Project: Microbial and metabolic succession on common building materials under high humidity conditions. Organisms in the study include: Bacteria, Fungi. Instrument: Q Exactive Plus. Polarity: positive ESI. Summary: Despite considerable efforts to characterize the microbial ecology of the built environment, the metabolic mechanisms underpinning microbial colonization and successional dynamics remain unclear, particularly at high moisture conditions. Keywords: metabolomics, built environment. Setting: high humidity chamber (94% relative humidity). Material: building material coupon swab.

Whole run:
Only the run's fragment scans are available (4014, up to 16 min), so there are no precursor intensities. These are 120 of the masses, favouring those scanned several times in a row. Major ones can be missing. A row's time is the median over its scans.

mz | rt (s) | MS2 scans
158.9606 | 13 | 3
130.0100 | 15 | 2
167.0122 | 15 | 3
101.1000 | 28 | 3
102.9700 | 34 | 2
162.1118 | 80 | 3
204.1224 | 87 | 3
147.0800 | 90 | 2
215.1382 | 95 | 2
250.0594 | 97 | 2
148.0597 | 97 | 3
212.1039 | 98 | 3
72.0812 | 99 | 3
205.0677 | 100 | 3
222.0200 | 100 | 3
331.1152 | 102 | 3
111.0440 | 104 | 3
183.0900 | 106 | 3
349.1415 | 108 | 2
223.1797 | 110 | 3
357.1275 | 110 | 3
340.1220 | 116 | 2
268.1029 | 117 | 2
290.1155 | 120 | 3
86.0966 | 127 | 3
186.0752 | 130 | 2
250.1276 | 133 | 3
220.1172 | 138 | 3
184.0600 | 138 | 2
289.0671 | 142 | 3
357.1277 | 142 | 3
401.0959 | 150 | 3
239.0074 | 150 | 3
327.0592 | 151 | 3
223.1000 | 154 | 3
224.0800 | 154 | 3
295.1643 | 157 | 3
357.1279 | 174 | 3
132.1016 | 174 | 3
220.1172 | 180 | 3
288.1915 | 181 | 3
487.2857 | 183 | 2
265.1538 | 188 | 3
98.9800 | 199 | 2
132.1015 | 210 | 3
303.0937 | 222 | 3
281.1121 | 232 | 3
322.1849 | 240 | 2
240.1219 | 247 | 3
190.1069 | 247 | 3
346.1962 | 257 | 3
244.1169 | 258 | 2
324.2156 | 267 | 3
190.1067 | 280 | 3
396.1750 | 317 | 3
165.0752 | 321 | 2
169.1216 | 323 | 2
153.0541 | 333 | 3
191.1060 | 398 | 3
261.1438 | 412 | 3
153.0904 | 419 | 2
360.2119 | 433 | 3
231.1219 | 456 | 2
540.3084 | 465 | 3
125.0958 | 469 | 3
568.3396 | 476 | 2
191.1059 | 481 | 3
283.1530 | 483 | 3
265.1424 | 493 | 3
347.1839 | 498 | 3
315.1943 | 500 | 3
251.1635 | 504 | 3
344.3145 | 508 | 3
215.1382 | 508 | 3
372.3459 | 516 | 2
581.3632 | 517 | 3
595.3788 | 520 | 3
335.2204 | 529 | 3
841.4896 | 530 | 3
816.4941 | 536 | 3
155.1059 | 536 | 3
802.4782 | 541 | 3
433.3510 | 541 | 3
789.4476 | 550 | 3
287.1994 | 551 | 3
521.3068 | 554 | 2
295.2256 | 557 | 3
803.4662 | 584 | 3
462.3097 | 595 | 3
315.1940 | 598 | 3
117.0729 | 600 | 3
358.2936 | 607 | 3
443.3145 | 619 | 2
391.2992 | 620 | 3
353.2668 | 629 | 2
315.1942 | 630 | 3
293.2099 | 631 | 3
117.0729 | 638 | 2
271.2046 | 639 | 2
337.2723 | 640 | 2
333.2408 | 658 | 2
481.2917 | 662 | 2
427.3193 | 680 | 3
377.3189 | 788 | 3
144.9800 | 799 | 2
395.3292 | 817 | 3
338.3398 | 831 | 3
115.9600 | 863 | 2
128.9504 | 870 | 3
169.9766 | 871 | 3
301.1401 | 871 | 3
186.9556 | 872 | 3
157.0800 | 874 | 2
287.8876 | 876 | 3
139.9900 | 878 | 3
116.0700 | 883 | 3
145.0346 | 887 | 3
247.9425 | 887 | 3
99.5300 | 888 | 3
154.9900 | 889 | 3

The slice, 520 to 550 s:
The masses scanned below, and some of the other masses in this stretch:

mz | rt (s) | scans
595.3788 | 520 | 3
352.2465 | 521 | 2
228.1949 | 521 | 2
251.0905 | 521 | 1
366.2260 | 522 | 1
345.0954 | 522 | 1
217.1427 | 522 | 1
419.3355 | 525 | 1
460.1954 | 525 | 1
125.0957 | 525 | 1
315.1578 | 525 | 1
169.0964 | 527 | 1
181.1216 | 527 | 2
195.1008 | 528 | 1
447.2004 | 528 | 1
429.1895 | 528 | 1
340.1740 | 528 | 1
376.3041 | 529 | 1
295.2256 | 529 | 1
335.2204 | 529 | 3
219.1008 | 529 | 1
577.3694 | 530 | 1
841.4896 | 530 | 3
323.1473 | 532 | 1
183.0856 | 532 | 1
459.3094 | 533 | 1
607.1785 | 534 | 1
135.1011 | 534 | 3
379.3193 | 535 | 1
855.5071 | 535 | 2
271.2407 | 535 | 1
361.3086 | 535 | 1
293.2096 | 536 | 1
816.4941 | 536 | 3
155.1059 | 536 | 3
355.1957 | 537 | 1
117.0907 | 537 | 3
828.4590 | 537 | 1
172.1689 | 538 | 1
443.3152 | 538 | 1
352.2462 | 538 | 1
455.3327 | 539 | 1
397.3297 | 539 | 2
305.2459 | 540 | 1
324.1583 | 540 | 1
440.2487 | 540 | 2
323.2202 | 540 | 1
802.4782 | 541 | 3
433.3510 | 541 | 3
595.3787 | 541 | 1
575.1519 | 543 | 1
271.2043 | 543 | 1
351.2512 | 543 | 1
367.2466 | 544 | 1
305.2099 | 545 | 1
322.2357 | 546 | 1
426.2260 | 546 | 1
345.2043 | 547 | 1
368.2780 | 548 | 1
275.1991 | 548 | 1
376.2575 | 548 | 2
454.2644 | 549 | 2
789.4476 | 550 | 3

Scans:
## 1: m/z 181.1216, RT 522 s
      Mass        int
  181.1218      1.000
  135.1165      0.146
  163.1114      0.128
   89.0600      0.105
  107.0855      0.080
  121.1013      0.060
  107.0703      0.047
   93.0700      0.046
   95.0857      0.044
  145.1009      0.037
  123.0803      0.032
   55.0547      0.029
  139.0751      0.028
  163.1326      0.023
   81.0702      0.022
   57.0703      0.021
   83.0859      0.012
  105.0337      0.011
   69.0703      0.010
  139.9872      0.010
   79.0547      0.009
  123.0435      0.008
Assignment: Formula C11H16O2, ion [M+H]+. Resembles Dihydroactinidiolide (CC1(C)CCCC2(C)OC(=O)C=C12) but not peak for peak; possibly an isomer.
Peaks:
  55.0547: C4H7+
  57.0703: C4H9+
  69.0703: C5H9+
  79.0547: C6H7+
  81.0702: C6H9+
  83.0859: C6H11+ loss of C5H6O2
  93.0700: C7H9+ loss of C4H8O2
  95.0857: C7H11+ loss of C4H6O2
  107.0855: C8H11+ loss of C3H6O2
  121.1013: C9H13+ loss of C2H4O2
  123.0803: C8H11O+ loss of C3H6O
  135.1165: C10H15+ loss of CH2O2
  139.0751: C8H11O2+ loss of C3H6
  145.1009: C11H13+ loss of 2 H2O
  163.1114: C11H15O+ loss of H2O
  181.1218: C11H17O2+ (precursor)

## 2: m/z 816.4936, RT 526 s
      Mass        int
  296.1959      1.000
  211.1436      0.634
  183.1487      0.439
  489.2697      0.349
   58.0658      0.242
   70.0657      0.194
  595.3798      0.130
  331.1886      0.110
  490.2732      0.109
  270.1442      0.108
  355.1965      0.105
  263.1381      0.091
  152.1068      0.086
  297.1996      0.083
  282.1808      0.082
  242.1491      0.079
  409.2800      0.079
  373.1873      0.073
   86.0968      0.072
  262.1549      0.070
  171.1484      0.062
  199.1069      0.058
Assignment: C40H66N9O9+; most likely C40H65N9O9 as [M+H]+. No structure assigned. Estimated probability 0.74.
Peaks:
  58.0658: C3H8N+
  70.0657: C4H8N+
  86.0968: C5H12N+
  152.1068: C9H14NO+
  171.1484: C9H19N2O+
  183.1487: C10H19N2O+
  199.1069: C9H15N2O3+
  211.1436: C11H19N2O2+
  242.1491: C11H20N3O3+
  262.1549: C14H20N3O2+
  263.1381: C14H19N2O3+
  270.1442: C12H20N3O4+
  282.1808: C14H24N3O3+
  296.1959: C15H26N3O3+
  489.2697: C25H37N4O6+
  595.3798: C29H51N6O7+

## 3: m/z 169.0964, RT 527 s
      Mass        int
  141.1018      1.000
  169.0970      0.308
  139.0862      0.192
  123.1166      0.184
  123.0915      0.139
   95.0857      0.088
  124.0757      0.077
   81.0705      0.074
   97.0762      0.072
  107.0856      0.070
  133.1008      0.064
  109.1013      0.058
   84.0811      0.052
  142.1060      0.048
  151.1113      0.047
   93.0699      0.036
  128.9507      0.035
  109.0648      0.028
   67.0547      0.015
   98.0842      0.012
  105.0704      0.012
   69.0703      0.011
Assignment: Ion formula C8H13N2O2+; adduct and structure open. Possibly formed in the source. Estimated probability 0.99.
Peaks:
  81.0705: C6H9+ loss of C2H4N2O2
  84.0811: C5H10N+ loss of C3H3NO2
  95.0857: C7H11+ loss of CH2N2O2
  97.0762: C5H9N2+ loss of C3H4O2
  123.0915: C7H11N2+ loss of CH2O2
  124.0757: C7H10NO+ loss of CH3NO
  139.0862: C7H11N2O+ loss of CH2O
  141.1018: C7H13N2O+ loss of CO
  169.0970: C8H13N2O2+ (precursor)

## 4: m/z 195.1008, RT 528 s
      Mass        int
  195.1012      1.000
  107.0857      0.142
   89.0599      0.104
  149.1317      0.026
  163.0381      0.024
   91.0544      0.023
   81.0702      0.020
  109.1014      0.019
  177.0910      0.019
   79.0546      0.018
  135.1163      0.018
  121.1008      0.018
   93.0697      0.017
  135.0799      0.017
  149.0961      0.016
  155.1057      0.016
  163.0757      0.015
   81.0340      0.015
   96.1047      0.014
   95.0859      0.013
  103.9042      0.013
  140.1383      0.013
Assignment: Ion formula C11H15O3+; adduct and structure open. Estimated probability 1.00.
Peaks:
  79.0546: C6H7+
  81.0340: C5H5O+
  81.0702: C6H9+
  91.0544: C7H7+
  93.0697: C7H9+
  95.0859: C7H11+
  107.0857: C8H11+ loss of C3H4O3
  109.1014: C8H13+ loss of C3H2O3
  121.1008: C9H13+ loss of C2H2O3
  135.0799: C9H11O+ loss of C2H4O2
  149.0961: C10H13O+ loss of CH2O2
  163.0757: C10H11O2+ loss of CH4O
  177.0910: C11H13O2+ loss of H2O
  195.1012: C11H15O3+ (precursor)

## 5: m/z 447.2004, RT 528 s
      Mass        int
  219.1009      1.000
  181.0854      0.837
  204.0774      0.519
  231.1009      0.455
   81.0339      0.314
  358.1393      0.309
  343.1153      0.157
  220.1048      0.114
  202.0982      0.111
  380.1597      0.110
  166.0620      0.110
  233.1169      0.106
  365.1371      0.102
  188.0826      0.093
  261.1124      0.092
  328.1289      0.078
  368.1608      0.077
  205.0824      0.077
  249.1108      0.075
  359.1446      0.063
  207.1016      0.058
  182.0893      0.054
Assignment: Level 2: epiyangambin | C24H30O8 | [M+H]+ | COc1cc(C2OCC3C(c4cc(OC)c(OC)c(OC)c4)OCC23)cc(OC)c1OC.
Peaks:
  81.0339: C5H5O+
  166.0620: C9H10O3+•
  181.0854: C10H13O3+
  202.0982: C13H14O2+•
  204.0774: C12H12O3+•
  207.1016: C12H15O3+
  219.1009: C13H15O3+
  231.1009: C14H15O3+
  233.1169: C14H17O3+
  249.1108: C14H17O4+
  261.1124: C15H17O4+
  358.1393: C20H22O6+•
  365.1371: C22H21O5+
  380.1597: C23H24O5+•

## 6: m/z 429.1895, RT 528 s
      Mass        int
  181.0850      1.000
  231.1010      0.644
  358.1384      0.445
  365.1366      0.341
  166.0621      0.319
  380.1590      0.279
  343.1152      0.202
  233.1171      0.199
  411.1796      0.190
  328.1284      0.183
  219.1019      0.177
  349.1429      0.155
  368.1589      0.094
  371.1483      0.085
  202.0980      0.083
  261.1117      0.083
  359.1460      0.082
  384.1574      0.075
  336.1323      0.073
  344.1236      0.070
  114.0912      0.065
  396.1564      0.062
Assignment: Comes out with scan 5, and the two masses fit one molecule, C24H30O8, as [M+H]+ there and [M+H-H2O]+ here. [M+H-H2O]+ of C24H30O8; best candidate, uncertain: epiyangambin, COc1cc(C2OCC3C(c4cc(OC)c(OC)c(OC)c4)OCC23)cc(OC)c1OC. Estimated probability 0.58.
Ranked candidates for C24H30O8 [M+H-H2O]+:
  epiyangambin, COc1cc(C2OCC3C(c4cc(OC)c(OC)c(OC)c4)OCC23)cc(OC)c1OC, p=58%
  something else, p=42%
Peaks:
  166.0621: C9H10O3+•
  181.0850: C10H13O3+
  219.1019: C13H15O3+
  231.1010: C14H15O3+
  233.1171: C14H17O3+
  261.1117: C15H17O4+
  349.1429: C22H21O4+
  365.1366: C22H21O5+
  371.1483: C21H23O6+ loss of C3H6O
  411.1796: C24H27O6+ loss of H2O

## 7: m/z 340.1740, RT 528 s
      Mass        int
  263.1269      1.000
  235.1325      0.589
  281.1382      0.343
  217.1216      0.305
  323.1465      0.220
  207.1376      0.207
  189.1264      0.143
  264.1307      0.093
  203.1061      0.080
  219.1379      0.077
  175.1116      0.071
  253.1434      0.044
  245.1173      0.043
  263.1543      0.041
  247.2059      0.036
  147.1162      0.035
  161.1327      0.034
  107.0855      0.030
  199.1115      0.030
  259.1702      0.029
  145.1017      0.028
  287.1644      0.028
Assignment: C17H26NO6+; most likely C17H22O6 as [M+NH4]+. No structure assigned. Estimated probability 1.00.
Peaks:
  175.1116: C12H15O+
  189.1264: C13H17O+
  203.1061: C13H15O2+
  207.1376: C13H19O2+
  217.1216: C14H17O2+
  219.1379: C14H19O2+
  235.1325: C14H19O3+
  245.1173: C15H17O3+
  253.1434: C14H21O4+ loss of C3H5NO2
  263.1269: C15H19O4+ loss of C2H7NO2
  281.1382: C15H21O5+ loss of C2H5NO

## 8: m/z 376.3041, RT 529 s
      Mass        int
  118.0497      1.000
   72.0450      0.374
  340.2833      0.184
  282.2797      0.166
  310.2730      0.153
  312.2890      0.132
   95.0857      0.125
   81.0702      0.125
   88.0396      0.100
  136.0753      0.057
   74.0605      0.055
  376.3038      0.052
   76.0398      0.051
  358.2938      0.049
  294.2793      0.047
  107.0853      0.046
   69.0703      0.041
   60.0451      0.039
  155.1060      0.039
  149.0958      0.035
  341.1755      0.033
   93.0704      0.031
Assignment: Ion formula C20H42NO5+; adduct and structure open. Estimated probability 1.00.
Peaks:
  69.0703: C5H9+
  72.0450: C3H6NO+
  74.0605: C3H8NO+
  76.0398: C2H6NO2+
  81.0702: C6H9+
  88.0396: C3H6NO2+
  95.0857: C7H11+
  107.0853: C8H11+
  118.0497: C4H8NO3+
  136.0753: C8H10NO+
  282.2797: C18H36NO+ loss of C2H6O4
  294.2793: C19H36NO+
  310.2730: C19H36NO2+
  312.2890: C19H38NO2+ loss of CH2O2 + H2O
  340.2833: C20H38NO3+ loss of 2 H2O
  358.2938: C20H40NO4+ loss of H2O
  376.3038: C20H42NO5+ (precursor)

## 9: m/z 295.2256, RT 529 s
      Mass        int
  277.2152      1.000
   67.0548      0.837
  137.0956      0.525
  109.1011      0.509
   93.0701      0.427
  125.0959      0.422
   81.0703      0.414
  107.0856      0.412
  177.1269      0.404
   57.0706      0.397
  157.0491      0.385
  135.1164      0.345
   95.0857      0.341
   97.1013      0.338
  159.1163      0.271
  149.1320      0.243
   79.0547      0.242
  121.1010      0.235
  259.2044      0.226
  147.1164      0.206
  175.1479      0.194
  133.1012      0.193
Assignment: Ion formula C18H31O3+; adduct and structure open. Estimated probability 1.00.
Peaks:
  57.0706: C4H9+
  67.0548: C5H7+
  79.0547: C6H7+
  81.0703: C6H9+
  93.0701: C7H9+
  95.0857: C7H11+
  97.1013: C7H13+
  107.0856: C8H11+
  109.1011: C8H13+
  121.1010: C9H13+
  125.0959: C8H13O+
  133.1012: C10H13+
  135.1164: C10H15+
  137.0956: C9H13O+
  147.1164: C11H15+
  149.1320: C11H17+
  159.1163: C12H15+
  175.1479: C13H19+
  177.1269: C12H17O+
  259.2044: C18H27O+ loss of 2 H2O
  277.2152: C18H29O2+ loss of H2O

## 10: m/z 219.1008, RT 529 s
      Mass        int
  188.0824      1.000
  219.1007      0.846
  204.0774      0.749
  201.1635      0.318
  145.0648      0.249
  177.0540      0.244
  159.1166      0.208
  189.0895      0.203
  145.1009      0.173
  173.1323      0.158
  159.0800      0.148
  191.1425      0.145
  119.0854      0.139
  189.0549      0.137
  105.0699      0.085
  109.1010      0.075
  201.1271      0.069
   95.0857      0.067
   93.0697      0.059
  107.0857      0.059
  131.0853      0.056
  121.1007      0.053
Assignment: C13H15O3+; most likely C13H14O3 as [M+H]+. No structure assigned. A better scan would help confirm this. Estimated probability 0.91.
Ranked candidates:
  (6,7-dimethoxynaphthalen-2-yl)methanol, COc1cc2ccc(CO)cc2cc1OC as [M+H]+, p=6%
  (4,5-dimethoxynaphthalen-1-yl)methanol, COc1cccc2c(CO)ccc(OC)c12 as [M+H]+, p=5%
  (5,8-dimethoxynaphthalen-2-yl)methanol, COc1ccc(OC)c2cc(CO)ccc12 as [M+H]+, p=5%
  CC(=O)c1ccc2c(c1)C(O)C(C(C)(C)O)O2 as [M+H-H2O]+, p=3%
  something else, p=81%
Peaks:
  93.0697: C7H9+
  95.0857: C7H11+
  105.0699: C8H9+
  107.0857: C8H11+
  119.0854: C9H11+
  121.1007: C9H13+ loss of C4H2O3
  131.0853: C10H11+ loss of C3H4O3
  145.0648: C10H9O+ loss of C3H6O2
  145.1009: C11H13+ loss of C2H2O3
  159.0800: C11H11O+ loss of C2H4O2
  177.0540: C10H9O3+ loss of C3H6
  188.0824: C12H12O2+•
  189.0549: C11H9O3+ loss of C2H6
  204.0774: C12H12O3+•
  219.1007: C13H15O3+ (precursor)

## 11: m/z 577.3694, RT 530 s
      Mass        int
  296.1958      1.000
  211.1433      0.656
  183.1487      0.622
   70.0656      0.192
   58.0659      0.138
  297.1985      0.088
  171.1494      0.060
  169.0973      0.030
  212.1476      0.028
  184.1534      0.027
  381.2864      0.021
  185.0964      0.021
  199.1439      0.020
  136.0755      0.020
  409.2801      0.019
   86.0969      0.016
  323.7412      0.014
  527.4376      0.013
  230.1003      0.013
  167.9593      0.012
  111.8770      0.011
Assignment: Tentative composition C29H49N6O6+. Estimated probability 0.61.
Peaks:
  58.0659: C3H8N+
  70.0656: C4H8N+
  171.1494: C9H19N2O+
  183.1487: C10H19N2O+
  211.1433: C11H19N2O2+
  296.1958: C15H26N3O3+

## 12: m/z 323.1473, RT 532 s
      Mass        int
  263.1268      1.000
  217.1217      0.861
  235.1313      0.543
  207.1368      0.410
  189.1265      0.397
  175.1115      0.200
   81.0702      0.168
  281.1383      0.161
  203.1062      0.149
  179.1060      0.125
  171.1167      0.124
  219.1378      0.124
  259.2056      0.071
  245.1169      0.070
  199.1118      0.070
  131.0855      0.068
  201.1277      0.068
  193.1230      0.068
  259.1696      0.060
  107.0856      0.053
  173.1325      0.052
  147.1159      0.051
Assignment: Appears at about the same time as scan 7, and the two masses fit one molecule, C17H22O6, as [M+NH4]+ there and [M+H]+ here. That would make the ion C17H23O6+.
Peaks:
  81.0702: C6H9+
  107.0856: C8H11+
  131.0855: C10H11+
  147.1159: C11H15+
  171.1167: C13H15+
  173.1325: C13H17+
  175.1115: C12H15O+
  179.1060: C11H15O2+
  189.1265: C13H17O+
  193.1230: C12H17O2+
  199.1118: C14H15O+
  201.1277: C14H17O+
  203.1062: C13H15O2+
  207.1368: C13H19O2+
  217.1217: C14H17O2+
  219.1378: C14H19O2+
  245.1169: C15H17O3+ loss of C2H6O3
  263.1268: C15H19O4+ loss of C2H4O2
  281.1383: C15H21O5+ loss of C2H2O

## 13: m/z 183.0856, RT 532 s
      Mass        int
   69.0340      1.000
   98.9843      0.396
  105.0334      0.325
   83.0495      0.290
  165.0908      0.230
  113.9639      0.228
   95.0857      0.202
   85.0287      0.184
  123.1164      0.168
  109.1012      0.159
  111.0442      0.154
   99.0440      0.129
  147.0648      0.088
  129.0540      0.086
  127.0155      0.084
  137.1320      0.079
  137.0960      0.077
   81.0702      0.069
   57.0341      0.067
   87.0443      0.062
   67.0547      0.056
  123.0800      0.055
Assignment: C6H15O6+; most likely C6H14O6 as [M+H]+. No structure assigned. Estimated probability 0.98.
Ranked candidates for C6H14O6 [M+H]+:
  Mannitol, OCC(O)C(O)C(O)C(O)CO, p=24%
  3-[(1S)-1,2-dihydroxyethoxy]butane-1,2,4-triol, OCC(O)OC(CO)C(O)CO, p=5%
  hexane-1,1,2,3,4,6-hexol, OCCC(O)C(O)C(O)C(O)O, p=5%
  hexane-1,1,1,4,5,6-hexol, OCC(O)C(O)CCC(O)(O)O, p=3%
  something else, p=63%
Peaks:
  57.0341: C3H5O+
  67.0547: C5H7+
  69.0340: C4H5O+
  83.0495: C5H7O+
  85.0287: C4H5O2+
  87.0443: C4H7O2+
  99.0440: C5H7O2+
  111.0442: C6H7O2+
  129.0540: C6H9O3+ loss of 3 H2O
  147.0648: C6H11O4+ loss of 2 H2O

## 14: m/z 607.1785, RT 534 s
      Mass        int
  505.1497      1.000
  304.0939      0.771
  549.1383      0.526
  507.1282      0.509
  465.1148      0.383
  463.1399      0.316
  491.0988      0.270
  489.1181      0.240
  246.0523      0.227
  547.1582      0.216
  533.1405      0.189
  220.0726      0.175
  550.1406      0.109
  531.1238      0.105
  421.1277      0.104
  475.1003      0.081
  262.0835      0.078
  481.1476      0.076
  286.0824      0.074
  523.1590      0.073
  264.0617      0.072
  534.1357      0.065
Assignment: Ion formula C32H31O12+; adduct and structure open. Estimated probability 0.98. Class: Naphthopyrans.
Peaks:
  220.0726: C12H12O4+•
  246.0523: C13H10O5+•
  304.0939: C16H16O6+•
  421.1277: C24H21O7+
  463.1399: C26H23O8+
  475.1003: C26H19O9+
  481.1476: C26H25O9+
  489.1181: C27H21O9+
  505.1497: C28H25O9+
  507.1282: C27H23O10+
  523.1590: C28H27O10+ loss of C4H4O2
  547.1582: C30H27O10+ loss of C2H4O2
  549.1383: C29H25O11+ loss of C3H6O

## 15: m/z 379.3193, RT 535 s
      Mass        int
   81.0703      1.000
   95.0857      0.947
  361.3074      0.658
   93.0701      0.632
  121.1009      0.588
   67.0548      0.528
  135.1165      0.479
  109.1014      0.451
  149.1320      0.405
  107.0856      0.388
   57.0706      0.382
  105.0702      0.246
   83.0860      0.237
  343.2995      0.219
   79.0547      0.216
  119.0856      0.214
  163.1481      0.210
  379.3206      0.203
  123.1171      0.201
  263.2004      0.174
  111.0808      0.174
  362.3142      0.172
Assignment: Ion formula C24H43O3+; adduct and structure open. Estimated probability 0.98.
Peaks:
  57.0706: C4H9+
  67.0548: C5H7+
  79.0547: C6H7+
  81.0703: C6H9+
  83.0860: C6H11+
  93.0701: C7H9+
  95.0857: C7H11+
  105.0702: C8H9+
  107.0856: C8H11+
  109.1014: C8H13+
  111.0808: C7H11O+
  119.0856: C9H11+
  121.1009: C9H13+
  123.1171: C9H15+
  135.1165: C10H15+
  149.1320: C11H17+
  163.1481: C12H19+
  263.2004: C17H27O2+
  343.2995: C24H39O+ loss of 2 H2O
  379.3206: C24H43O3+ (precursor)

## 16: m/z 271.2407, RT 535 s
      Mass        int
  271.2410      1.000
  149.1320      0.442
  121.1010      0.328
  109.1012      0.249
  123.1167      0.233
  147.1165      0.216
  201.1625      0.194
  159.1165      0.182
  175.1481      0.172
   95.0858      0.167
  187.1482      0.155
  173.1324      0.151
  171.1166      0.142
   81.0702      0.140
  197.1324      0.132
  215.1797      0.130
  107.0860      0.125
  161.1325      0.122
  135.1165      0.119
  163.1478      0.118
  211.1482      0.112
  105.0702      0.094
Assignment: Ion formula C20H31+; adduct and structure open. Estimated probability 1.00.
Peaks:
  81.0702: C6H9+
  95.0858: C7H11+
  105.0702: C8H9+
  107.0860: C8H11+
  109.1012: C8H13+
  121.1010: C9H13+
  123.1167: C9H15+
  135.1165: C10H15+
  147.1165: C11H15+
  149.1320: C11H17+
  159.1165: C12H15+
  161.1325: C12H17+
  163.1478: C12H19+
  171.1166: C13H15+
  173.1324: C13H17+ loss of C7H14
  175.1481: C13H19+ loss of C7H12
  187.1482: C14H19+ loss of C6H12
  201.1625: C15H21+ loss of C5H10
  215.1797: C16H23+ loss of C4H8
  271.2410: C20H31+ (precursor)

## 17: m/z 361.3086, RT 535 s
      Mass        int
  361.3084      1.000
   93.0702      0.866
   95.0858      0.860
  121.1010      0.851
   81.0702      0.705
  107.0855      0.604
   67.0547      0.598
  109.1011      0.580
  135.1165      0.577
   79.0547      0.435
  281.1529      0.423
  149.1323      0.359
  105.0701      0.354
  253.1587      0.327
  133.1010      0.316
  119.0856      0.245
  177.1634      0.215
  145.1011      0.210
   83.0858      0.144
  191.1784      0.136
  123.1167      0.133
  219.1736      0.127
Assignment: Ion formula C24H41O2+; adduct and structure open. Estimated probability 1.00.
Peaks:
  67.0547: C5H7+
  79.0547: C6H7+
  81.0702: C6H9+
  83.0858: C6H11+
  93.0702: C7H9+
  95.0858: C7H11+
  105.0701: C8H9+
  107.0855: C8H11+
  109.1011: C8H13+
  119.0856: C9H11+
  121.1010: C9H13+
  123.1167: C9H15+
  133.1010: C10H13+
  135.1165: C10H15+
  145.1011: C11H13+
  149.1323: C11H17+
  177.1634: C13H21+
  191.1784: C14H23+
  219.1736: C15H23O+
  361.3084: C24H41O2+ (precursor)

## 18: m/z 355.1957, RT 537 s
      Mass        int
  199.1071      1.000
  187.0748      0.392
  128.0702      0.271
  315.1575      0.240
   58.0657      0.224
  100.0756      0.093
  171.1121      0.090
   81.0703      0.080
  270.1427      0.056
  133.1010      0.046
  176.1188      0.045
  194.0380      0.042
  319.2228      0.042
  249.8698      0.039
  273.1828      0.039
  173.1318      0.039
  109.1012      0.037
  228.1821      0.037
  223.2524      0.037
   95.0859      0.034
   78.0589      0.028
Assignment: Tentative composition C16H27N4O5+. Estimated probability 0.51.
Peaks:
  58.0657: C3H8N+
  81.0703: C6H9+
  100.0756: C5H10NO+
  128.0702: C6H10NO2+
  133.1010: C10H13+
  171.1121: C8H15N2O2+
  176.1188: C10H14N3+
  187.0748: C12H11O2+
  199.1071: C9H15N2O3+

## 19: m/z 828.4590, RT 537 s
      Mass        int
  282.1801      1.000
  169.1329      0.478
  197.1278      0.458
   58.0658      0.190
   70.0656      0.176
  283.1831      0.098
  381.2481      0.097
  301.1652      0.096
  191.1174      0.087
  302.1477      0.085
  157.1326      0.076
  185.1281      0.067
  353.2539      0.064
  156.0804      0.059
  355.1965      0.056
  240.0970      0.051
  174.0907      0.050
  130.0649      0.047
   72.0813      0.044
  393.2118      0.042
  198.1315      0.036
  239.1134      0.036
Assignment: By mass alone: 156.0804 C11H10N+, 70.0656 C4H8N+, 58.0658 C3H8N+. Commonly read as 70.0656 (proline immonium), though other structures fit. Formula: undetermined. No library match.

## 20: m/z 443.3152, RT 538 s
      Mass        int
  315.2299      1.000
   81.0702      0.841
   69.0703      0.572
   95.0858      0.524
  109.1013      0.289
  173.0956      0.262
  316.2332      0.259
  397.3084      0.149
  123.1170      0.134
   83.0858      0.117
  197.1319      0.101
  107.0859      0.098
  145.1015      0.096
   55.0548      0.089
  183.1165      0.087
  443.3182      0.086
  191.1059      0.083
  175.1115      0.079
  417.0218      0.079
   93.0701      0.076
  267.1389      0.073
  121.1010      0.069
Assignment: Ion formula C28H43O4+; adduct and structure open. Estimated probability 0.93.
Peaks:
  55.0548: C4H7+
  69.0703: C5H9+
  81.0702: C6H9+
  83.0858: C6H11+
  93.0701: C7H9+
  95.0858: C7H11+
  107.0859: C8H11+
  109.1013: C8H13+
  121.1010: C9H13+
  123.1170: C9H15+
  145.1015: C11H13+
  173.0956: C12H13O+
  175.1115: C12H15O+
  183.1165: C14H15+
  191.1059: C12H15O2+
  197.1319: C15H17+
  397.3084: C27H41O2+ loss of CH2O2
  443.3182: C28H43O4+ (precursor)

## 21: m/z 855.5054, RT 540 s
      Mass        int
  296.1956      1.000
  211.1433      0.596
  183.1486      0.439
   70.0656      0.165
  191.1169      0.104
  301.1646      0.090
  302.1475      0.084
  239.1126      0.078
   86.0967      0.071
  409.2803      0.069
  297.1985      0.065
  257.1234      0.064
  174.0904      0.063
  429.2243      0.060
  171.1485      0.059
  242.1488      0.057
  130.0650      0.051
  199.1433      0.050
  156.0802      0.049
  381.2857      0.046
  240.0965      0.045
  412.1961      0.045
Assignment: By mass alone: 130.0650 C9H8N+, 86.0967 C5H12N+, 70.0656 C4H8N+. Commonly read as 70.0656 (proline immonium), though other structures fit. Formula: undetermined. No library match.

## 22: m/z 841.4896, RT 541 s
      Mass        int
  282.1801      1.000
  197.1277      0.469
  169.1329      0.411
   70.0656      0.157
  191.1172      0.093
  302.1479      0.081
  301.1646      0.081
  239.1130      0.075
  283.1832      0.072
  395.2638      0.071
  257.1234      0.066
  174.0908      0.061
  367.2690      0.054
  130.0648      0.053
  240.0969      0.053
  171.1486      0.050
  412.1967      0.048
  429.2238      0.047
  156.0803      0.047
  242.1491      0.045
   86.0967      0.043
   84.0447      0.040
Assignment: By mass alone: 130.0648 C9H8N+, 70.0656 C4H8N+. Commonly read as 70.0656 (proline immonium), though other structures fit. Formula: undetermined. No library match.

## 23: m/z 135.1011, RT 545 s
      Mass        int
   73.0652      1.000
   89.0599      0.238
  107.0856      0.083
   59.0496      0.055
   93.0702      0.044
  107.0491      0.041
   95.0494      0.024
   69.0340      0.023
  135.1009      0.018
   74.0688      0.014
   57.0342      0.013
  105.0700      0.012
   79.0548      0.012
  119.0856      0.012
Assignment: [M+H]+ of C6H14O3, probably 2-(2-Ethoxyethoxy)ethanol, CCOCCOCCO. Estimated probability 0.80.
Ranked candidates for C6H14O3 [M+H]+:
  2-(2-Ethoxyethoxy)ethanol, CCOCCOCCO, p=80%
  something else, p=20%
Peaks:
  59.0496: C3H7O+ loss of C3H8O2
  73.0652: C4H9O+ from *CCOCC
  89.0599: C4H9O2+ loss of C2H6O
  135.1009: C6H15O3+ (precursor)

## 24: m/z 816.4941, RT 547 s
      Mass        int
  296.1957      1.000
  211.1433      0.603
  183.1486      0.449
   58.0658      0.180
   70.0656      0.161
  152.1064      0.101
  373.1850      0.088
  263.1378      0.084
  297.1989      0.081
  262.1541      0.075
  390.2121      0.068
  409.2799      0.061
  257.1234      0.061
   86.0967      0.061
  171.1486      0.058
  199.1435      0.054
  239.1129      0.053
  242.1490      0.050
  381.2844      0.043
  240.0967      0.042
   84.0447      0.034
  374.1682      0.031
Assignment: Tentative composition C40H66N9O9+. Estimated probability 0.77.
Peaks:
  58.0658: C3H8N+
  70.0656: C4H8N+
  86.0967: C5H12N+
  152.1064: C9H14NO+
  171.1486: C9H19N2O+
  183.1486: C10H19N2O+
  199.1435: C10H19N2O2+
  211.1433: C11H19N2O2+
  240.0967: C10H14N3O4+
  242.1490: C11H20N3O3+
  262.1541: C14H20N3O2+
  263.1378: C14H19N2O3+
  296.1957: C15H26N3O3+

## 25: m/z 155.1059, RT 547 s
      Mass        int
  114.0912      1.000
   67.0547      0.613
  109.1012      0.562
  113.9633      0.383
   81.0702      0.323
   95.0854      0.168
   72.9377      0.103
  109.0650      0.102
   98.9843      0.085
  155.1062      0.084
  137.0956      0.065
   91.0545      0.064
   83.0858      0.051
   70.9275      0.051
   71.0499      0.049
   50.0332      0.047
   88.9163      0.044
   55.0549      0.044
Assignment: C9H15O2+; most likely C9H14O2 as [M+H]+. No structure assigned. Estimated probability 0.88.
Ranked candidates for C9H14O2 [M+H]+:
  5-pent-1-enyloxolan-2-one, CCCC=CC1CCC(=O)O1, p=14%
  something else, p=86%
Peaks:
  55.0549: C4H7+
  67.0547: C5H7+ loss of C4H8O2
  71.0499: C4H7O+ loss of C5H8O
  81.0702: C6H9+ loss of C3H6O2
  83.0858: C6H11+ loss of C3H4O2
  91.0545: C7H7+
  95.0854: C7H11+ loss of C2H4O2
  109.0650: C7H9O+ loss of C2H6O
  109.1012: C8H13+ loss of CH2O2
  137.0956: C9H13O+ loss of H2O
  155.1062: C9H15O2+ (precursor)

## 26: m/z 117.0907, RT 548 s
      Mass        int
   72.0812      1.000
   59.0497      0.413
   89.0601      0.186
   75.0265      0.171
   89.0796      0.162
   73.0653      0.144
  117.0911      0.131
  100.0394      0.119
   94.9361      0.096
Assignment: Ion formula C6H13O2+; adduct and structure open. A better scan would help confirm this. Much of the strong signal is not assigned to this ion.

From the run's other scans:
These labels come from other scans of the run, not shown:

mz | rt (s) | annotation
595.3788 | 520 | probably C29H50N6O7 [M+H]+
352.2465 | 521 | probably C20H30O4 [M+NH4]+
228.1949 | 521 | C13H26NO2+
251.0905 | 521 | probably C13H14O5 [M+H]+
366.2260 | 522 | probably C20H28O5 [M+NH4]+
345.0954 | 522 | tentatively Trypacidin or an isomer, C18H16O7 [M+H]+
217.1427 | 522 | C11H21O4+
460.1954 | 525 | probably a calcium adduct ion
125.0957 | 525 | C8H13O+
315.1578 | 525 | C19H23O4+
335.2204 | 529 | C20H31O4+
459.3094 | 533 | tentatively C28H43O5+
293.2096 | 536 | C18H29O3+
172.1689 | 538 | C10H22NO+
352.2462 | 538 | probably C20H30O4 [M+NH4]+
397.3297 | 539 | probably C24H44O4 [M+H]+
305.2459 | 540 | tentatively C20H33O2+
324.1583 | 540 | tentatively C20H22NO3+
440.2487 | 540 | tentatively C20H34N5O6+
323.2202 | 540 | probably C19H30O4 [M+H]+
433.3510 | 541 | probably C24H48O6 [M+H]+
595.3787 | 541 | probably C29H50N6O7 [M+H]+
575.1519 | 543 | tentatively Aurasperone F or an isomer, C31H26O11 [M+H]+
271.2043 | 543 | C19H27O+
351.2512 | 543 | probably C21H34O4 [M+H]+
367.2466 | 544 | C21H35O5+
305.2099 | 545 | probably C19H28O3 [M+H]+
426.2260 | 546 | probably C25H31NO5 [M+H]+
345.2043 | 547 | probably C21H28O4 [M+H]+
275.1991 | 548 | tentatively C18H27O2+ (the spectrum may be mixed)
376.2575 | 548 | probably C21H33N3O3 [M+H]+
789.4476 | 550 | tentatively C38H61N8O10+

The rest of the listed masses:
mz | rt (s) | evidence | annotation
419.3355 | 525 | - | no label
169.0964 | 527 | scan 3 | C8H13N2O2+
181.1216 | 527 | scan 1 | tentatively Dihydroactinidiolide or an isomer, C11H16O2 [M+H]+
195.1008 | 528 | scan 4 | C11H15O3+
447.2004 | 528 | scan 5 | putatively epiyangambin, C24H30O8 [M+H]+
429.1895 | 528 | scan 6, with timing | probably [M+H-H2O]+ of the molecule that gives 447.2004 (putatively epiyangambin)
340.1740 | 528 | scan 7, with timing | probably [M+NH4]+ of the molecule that gives 323.1473 (C17H22O6)
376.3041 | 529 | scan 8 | C20H42NO5+
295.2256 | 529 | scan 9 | C18H31O3+
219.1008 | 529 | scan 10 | probably C13H14O3 [M+H]+
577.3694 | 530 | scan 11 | tentatively C29H49N6O6+
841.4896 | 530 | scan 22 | no label
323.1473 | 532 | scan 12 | probably C17H22O6 [M+H]+
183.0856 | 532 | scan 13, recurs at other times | probably C6H14O6 [M+H]+ (perhaps background, or a peak's tail)
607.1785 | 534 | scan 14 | C32H31O12+
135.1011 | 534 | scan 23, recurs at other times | likely 2-(2-Ethoxyethoxy)ethanol, C6H14O3 [M+H]+, usually a lab contaminant (perhaps background, or a peak's tail)
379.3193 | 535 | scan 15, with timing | probably [M+H-H2O]+ of the molecule that gives 397.3297 (C24H44O4)
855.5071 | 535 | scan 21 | no label
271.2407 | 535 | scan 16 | C20H31+
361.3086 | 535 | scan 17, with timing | probably [M+H-2H2O]+ of the molecule that gives 397.3297 (C24H44O4)
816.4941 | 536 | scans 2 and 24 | probably C40H65N9O9 [M+H]+
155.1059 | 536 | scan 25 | probably C9H14O2 [M+H]+
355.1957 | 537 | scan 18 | tentatively C16H27N4O5+
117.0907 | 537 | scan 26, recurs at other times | probably C6H13O2+ (the spectrum may be mixed) (perhaps background, or a peak's tail)
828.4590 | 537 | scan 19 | no label
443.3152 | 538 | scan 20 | C28H43O4+
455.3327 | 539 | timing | probably [M+Na]+ of the molecule that gives 433.3510 (C24H48O6)
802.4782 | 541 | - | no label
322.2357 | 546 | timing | probably [M+NH4]+ of the molecule that gives 305.2099 (C19H28O3)
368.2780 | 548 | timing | probably [M+NH4]+ of the molecule that gives 351.2512 (C21H34O4)
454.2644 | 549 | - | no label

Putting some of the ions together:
- At 528 s, 2 masses probably come from one molecule, putatively epiyangambin (C24H30O8): 447.2004 [M+H]+ and 429.1895 [M+H-H2O]+.
- At 532 s, 2 masses probably come from one molecule, C17H22O6: 323.1473 [M+H]+ and 340.1740 [M+NH4]+.
- At 539 s, 3 masses probably come from one molecule, C24H44O4: 397.3297 [M+H]+, 379.3193 [M+H-H2O]+ and 361.3086 [M+H-2H2O]+.
- At 541 s, 2 masses probably come from one molecule, C24H48O6: 433.3510 [M+H]+ and 455.3327 [M+Na]+.
- At 543 s, 2 masses probably come from one molecule, C21H34O4: 351.2512 [M+H]+ and 368.2780 [M+NH4]+.
- At 545 s, 2 masses probably come from one molecule, C19H28O3: 305.2099 [M+H]+ and 322.2357 [M+NH4]+.